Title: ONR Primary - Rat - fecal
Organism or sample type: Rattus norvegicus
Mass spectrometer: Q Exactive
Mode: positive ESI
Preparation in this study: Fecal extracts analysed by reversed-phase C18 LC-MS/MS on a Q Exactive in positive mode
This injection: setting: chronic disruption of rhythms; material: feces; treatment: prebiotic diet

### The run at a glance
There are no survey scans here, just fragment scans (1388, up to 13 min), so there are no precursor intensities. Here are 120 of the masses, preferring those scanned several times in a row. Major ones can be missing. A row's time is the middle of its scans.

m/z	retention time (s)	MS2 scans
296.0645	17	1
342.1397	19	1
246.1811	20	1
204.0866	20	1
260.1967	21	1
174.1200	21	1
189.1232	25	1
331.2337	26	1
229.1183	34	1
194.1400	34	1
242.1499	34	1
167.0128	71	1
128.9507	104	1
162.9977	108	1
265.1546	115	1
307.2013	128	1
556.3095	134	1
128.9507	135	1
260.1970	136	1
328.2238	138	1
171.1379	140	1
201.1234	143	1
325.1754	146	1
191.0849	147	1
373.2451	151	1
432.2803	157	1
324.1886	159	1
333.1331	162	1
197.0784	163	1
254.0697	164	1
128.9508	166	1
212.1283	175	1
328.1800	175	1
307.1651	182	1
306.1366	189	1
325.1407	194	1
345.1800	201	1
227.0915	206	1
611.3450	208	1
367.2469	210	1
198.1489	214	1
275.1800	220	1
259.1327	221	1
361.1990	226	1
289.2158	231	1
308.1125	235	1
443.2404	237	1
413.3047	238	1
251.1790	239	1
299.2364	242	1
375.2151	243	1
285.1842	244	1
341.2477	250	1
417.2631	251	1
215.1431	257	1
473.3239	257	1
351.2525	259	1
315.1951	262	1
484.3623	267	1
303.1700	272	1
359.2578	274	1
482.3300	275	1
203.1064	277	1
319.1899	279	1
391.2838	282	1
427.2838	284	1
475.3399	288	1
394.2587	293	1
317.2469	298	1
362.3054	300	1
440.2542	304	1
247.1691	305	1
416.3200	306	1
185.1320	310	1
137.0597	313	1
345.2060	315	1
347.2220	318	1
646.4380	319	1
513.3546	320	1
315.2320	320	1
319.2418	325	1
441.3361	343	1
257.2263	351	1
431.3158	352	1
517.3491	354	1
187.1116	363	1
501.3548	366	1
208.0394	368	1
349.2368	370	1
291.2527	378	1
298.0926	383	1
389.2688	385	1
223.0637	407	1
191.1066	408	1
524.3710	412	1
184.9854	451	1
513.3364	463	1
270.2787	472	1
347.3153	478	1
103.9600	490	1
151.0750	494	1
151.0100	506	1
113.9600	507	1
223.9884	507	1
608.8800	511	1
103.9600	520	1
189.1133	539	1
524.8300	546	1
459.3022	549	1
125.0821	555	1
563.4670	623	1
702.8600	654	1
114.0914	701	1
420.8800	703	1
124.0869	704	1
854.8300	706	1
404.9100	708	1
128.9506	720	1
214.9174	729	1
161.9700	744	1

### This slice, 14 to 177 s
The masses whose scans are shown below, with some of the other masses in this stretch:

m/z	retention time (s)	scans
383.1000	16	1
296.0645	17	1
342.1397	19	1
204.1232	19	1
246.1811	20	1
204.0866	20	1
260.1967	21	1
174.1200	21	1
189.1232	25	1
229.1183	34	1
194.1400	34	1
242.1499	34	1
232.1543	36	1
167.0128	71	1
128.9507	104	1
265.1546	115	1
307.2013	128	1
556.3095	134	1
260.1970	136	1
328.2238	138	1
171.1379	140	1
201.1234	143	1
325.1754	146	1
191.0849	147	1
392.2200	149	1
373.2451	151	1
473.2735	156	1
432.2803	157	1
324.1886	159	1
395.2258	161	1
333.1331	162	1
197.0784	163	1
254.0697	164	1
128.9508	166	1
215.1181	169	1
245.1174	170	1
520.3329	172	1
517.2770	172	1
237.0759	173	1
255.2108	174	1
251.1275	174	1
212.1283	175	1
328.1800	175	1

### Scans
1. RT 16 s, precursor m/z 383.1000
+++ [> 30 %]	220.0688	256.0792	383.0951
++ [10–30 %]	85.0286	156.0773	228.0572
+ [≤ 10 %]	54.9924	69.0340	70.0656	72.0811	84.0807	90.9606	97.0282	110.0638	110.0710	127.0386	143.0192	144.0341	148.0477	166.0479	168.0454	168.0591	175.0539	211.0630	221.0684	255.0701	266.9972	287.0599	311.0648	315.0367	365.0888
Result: Fragments with one fitting formula: 110.0710 C5H8N3+, 85.0286 C4H5O2+, 84.0807 C5H10N+, 70.0656 C4H8N+, 69.0340 C4H5O+. No confident formula. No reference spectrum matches.

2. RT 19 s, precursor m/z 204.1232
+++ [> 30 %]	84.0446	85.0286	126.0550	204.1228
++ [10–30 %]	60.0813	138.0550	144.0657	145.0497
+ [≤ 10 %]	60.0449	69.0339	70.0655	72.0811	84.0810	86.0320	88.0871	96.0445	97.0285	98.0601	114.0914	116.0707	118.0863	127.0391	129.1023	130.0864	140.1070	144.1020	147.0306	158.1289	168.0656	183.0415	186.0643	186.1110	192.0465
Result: Composition C9H18NO4+; not identified further.
Annotated peaks:
  60.0449: C2H6NO+
  60.0813: C3H10N+
  70.0655: C4H8N+
  84.0446: C4H6NO+
  84.0810: C5H10N+
  85.0286: C4H5O2+
  96.0445: C5H6NO+
  98.0601: C5H8NO+
  116.0707: C5H10NO2+
  126.0550: C6H8NO2+
  138.0550: C7H8NO2+
  144.0657: C6H10NO3+
  144.1020: C7H14NO2+
  145.0497: C6H9O4+
  204.1228: C9H18NO4+ (precursor)

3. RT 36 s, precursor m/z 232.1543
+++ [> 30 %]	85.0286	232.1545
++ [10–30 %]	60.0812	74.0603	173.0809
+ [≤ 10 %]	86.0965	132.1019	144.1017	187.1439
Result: C11H22NO4, seen as [M]+: CAR 4:0. Branching and the place of the chain on the backbone are not determined. Class: acylcarnitine.
Annotated peaks:
  60.0812: C3H10N+
  85.0286: C4H5O2+
  144.1017: C7H14NO2+
  173.0809: C8H13O4+
  232.1545: C11H22NO4+ (precursor)

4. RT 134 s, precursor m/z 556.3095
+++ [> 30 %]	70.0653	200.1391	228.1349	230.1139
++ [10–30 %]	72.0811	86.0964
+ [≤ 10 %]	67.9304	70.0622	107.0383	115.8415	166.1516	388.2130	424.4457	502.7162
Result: Best ion formula, uncertain: C24H42N7O8+.
Annotated peaks:
  70.0653: C4H8N+
  72.0811: C4H10N+
  86.0964: C5H12N+
  200.1391: C9H18N3O2+
  228.1349: C10H18N3O3+
  230.1139: C9H16N3O4+
Possible structures for C24H41N7O8 [M+H]+ (probability):
  CC(NC(=O)CN)C(=O)NC(C(=O)NC(C(=O)N1CCCC1C(=O)NC(CC(N)=O)C(=O)O)C(C)C)C(C)C (5%)
  CCC(C)C(NC(=O)C(N)CC(N)=O)C(=O)NC(C(=O)N1CCCC1C(=O)NC(CC(N)=O)C(=O)O)C(C)C (in silico) (5%)
  something else (90%)

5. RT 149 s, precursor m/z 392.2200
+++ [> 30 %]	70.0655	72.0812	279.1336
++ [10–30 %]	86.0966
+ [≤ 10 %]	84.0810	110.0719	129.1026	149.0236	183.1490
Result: Ion C20H30N3O5+, likely [M+H]+ of C20H29N3O5; structure open.
Annotated peaks:
  70.0655: C4H8N+
  72.0812: C4H10N+
  84.0810: C5H10N+
  86.0966: C5H12N+
  110.0719: C5H8N3+
  129.1026: C6H13N2O+
  149.0236: C8H5O3+
  183.1490: C10H19N2O+
  279.1336: C14H19N2O4+
Possible structures for C20H29N3O5 [M+H]+ (probability):
  Ile-Pro-Tyr, CCC(C)C(N)C(=O)N1CCCC1C(=O)NC(Cc1ccc(O)cc1)C(=O)O (7%)
  Leu-Pro-Tyr, CC(C)CC(N)C(=O)N1CCCC1C(=O)NC(Cc1ccc(O)cc1)C(=O)O (6%)
  something else (87%)

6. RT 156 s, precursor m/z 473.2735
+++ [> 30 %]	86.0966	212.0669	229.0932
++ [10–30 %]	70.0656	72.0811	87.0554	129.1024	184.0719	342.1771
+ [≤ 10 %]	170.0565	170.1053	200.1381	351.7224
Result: Ion C20H37N6O7+, likely [M+H]+ of C20H36N6O7; structure open.
Annotated peaks:
  70.0656: C4H8N+
  72.0811: C4H10N+
  86.0966: C5H12N+
  87.0554: C3H7N2O+
  129.1024: C6H13N2O+
  170.0565: C6H8N3O3+
  184.0719: C7H10N3O3+
  212.0669: C8H10N3O4+
  229.0932: C8H13N4O4+
  342.1771: C14H24N5O5+

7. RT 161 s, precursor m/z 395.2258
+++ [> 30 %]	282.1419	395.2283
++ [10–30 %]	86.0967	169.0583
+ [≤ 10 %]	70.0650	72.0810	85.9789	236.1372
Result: Ion C17H32N4NaO5+, likely [M+Na]+ of C17H32N4O5; structure open.
Annotated peaks:
  70.0650: C4H8N+
  72.0810: C4H10N+
  86.0967: C5H12N+
  169.0583: C5H10N2NaO3+
  236.1372: C10H19N3NaO2+
  282.1419: C11H21N3NaO4+
  395.2283: C17H32N4NaO5+ (precursor)

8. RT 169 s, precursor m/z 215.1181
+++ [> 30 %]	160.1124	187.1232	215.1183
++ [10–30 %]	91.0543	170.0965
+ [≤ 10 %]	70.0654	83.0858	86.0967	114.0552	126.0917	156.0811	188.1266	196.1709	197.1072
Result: Composition C13H15N2O+; not identified further.
Annotated peaks:
  70.0654: C4H8N+
  83.0858: C6H11+
  91.0543: C7H7+
  126.0917: C7H12NO+
  156.0811: C11H10N+
  160.1124: C11H14N+
  170.0965: C12H12N+
  187.1232: C12H15N2+
  197.1072: C13H13N2+
  215.1183: C13H15N2O+ (precursor)

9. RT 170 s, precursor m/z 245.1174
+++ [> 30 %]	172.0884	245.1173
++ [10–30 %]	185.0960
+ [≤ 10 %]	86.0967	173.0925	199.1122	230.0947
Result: Composition C15H17O3+; not identified further.
Annotated peaks:
  172.0884: C12H12O+•
  185.0960: C13H13O+
  245.1173: C15H17O3+ (precursor)

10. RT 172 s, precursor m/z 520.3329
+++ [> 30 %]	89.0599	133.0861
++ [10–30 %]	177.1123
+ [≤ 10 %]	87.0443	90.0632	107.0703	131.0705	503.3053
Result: [M+NH4]+ of undecaethylene glycol (C22H46O12); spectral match. OCCOCCOCCOCCOCCOCCOCCOCCOCCOCCOCCO No standard was run, so an isomer is possible. Belongs to Organic oxygen compounds > Organooxygen compounds.
Annotated peaks:
  87.0443: C4H7O2+
  89.0599: C4H9O2+
  131.0705: C6H11O3+
  133.0861: C6H13O3+
  177.1123: C8H17O4+
  503.3053: C22H47O12+

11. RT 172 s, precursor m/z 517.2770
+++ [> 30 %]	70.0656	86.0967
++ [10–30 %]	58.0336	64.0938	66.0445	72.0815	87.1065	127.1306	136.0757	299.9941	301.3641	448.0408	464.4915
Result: Fragments with one fitting formula: 136.0757 C8H10NO+, 86.0967 C5H12N+, 72.0815 C4H10N+, 70.0656 C4H8N+. No confident formula. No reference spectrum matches.

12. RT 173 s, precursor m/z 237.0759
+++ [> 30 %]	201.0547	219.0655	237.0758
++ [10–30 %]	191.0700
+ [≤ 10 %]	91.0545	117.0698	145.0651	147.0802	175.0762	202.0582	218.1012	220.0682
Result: Ion C12H13O5+, likely [M+H]+ of C12H12O5; structure open.
Annotated peaks:
  191.0700: C11H11O3+
  201.0547: C12H9O3+
  219.0655: C12H11O4+
  237.0758: C12H13O5+ (precursor)

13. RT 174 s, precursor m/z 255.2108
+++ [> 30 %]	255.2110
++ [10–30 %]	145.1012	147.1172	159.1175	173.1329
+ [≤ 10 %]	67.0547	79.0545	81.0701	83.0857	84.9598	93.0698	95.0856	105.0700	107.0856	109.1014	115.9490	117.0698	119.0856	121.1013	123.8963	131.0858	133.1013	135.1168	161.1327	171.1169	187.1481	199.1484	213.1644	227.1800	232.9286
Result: Composition C19H27+; not identified further. Likely class: Steroids and steroid derivatives.
Annotated peaks:
  67.0547: C5H7+
  79.0545: C6H7+
  81.0701: C6H9+
  83.0857: C6H11+
  93.0698: C7H9+
  95.0856: C7H11+
  105.0700: C8H9+
  107.0856: C8H11+
  109.1014: C8H13+
  117.0698: C9H9+
  119.0856: C9H11+
  121.1013: C9H13+
  131.0858: C10H11+
  133.1013: C10H13+
  135.1168: C10H15+
  145.1012: C11H13+
  147.1172: C11H15+
  159.1175: C12H15+
  161.1327: C12H17+
  171.1169: C13H15+
  173.1329: C13H17+
  187.1481: C14H19+
  199.1484: C15H19+
  213.1644: C16H21+
  227.1800: C17H23+
  255.2110: C19H27+ (precursor)

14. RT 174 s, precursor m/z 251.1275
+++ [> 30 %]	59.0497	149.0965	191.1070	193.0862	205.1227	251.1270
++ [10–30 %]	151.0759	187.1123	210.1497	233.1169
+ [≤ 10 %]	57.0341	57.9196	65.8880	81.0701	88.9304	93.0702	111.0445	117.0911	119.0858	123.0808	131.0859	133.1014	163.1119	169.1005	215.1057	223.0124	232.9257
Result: Ion C14H19O4+, likely [M+H]+ of C14H18O4; structure open.
Annotated peaks:
  57.0341: C3H5O+
  59.0497: C3H7O+
  81.0701: C6H9+
  93.0702: C7H9+
  111.0445: C6H7O2+
  117.0911: C6H13O2+
  119.0858: C9H11+
  123.0808: C8H11O+
  131.0859: C10H11+
  133.1014: C10H13+
  149.0965: C10H13O+
  151.0759: C9H11O2+
  163.1119: C11H15O+
  169.1005: C13H13+
  187.1123: C13H15O+
  191.1070: C12H15O2+
  193.0862: C11H13O3+
  205.1227: C13H17O2+
  233.1169: C14H17O3+
  251.1270: C14H19O4+ (precursor)

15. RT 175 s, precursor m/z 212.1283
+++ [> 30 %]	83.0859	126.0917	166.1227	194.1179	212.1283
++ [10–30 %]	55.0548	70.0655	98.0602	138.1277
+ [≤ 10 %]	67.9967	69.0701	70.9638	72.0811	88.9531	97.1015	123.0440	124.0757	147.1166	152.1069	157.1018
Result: Ion C11H18NO3+, likely [M+H]+ of C11H17NO3; structure open.
Annotated peaks:
  55.0548: C4H7+
  69.0701: C5H9+
  70.0655: C4H8N+
  72.0811: C4H10N+
  83.0859: C6H11+
  97.1015: C7H13+
  98.0602: C5H8NO+
  123.0440: C7H7O2+
  124.0757: C7H10NO+
  126.0917: C7H12NO+
  138.1277: C9H16N+
  152.1069: C9H14NO+
  166.1227: C10H16NO+
  194.1179: C11H16NO2+
  212.1283: C11H18NO3+ (precursor)

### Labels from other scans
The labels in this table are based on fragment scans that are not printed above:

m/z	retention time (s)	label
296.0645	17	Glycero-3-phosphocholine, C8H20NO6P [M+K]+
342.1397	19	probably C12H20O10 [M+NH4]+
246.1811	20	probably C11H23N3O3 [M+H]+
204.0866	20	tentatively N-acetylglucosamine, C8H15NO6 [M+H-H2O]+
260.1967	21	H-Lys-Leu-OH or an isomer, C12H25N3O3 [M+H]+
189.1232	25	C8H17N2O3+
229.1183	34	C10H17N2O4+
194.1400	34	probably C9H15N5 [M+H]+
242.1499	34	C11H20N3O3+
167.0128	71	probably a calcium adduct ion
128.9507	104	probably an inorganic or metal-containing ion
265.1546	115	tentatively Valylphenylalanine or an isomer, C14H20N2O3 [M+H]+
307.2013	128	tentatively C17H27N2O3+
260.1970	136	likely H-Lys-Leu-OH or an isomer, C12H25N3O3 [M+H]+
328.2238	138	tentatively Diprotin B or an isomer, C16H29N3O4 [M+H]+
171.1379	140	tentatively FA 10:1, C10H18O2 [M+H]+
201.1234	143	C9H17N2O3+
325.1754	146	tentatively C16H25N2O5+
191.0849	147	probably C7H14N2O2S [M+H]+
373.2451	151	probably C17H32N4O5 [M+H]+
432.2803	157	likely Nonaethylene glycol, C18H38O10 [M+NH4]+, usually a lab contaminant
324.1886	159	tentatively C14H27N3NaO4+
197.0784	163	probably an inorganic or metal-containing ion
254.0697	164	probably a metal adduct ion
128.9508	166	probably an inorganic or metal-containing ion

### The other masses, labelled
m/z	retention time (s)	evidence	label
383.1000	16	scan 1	not assigned
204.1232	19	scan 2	C9H18NO4+
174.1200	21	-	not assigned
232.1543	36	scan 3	putatively CAR 4:0, C11H22NO4 [M]+
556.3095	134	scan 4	tentatively C24H42N7O8+
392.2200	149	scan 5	probably C20H29N3O5 [M+H]+
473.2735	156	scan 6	probably C20H36N6O7 [M+H]+
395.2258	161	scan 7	probably C17H32N4O5 [M+Na]+
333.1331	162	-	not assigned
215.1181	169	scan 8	C13H15N2O+
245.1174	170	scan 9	C15H17O3+
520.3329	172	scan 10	putatively undecaethylene glycol, C22H46O12 [M+NH4]+, usually a lab contaminant
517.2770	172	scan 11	not assigned
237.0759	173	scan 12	probably C12H12O5 [M+H]+
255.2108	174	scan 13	C19H27+
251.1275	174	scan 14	probably C14H18O4 [M+H]+
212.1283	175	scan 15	probably C11H17NO3 [M+H]+
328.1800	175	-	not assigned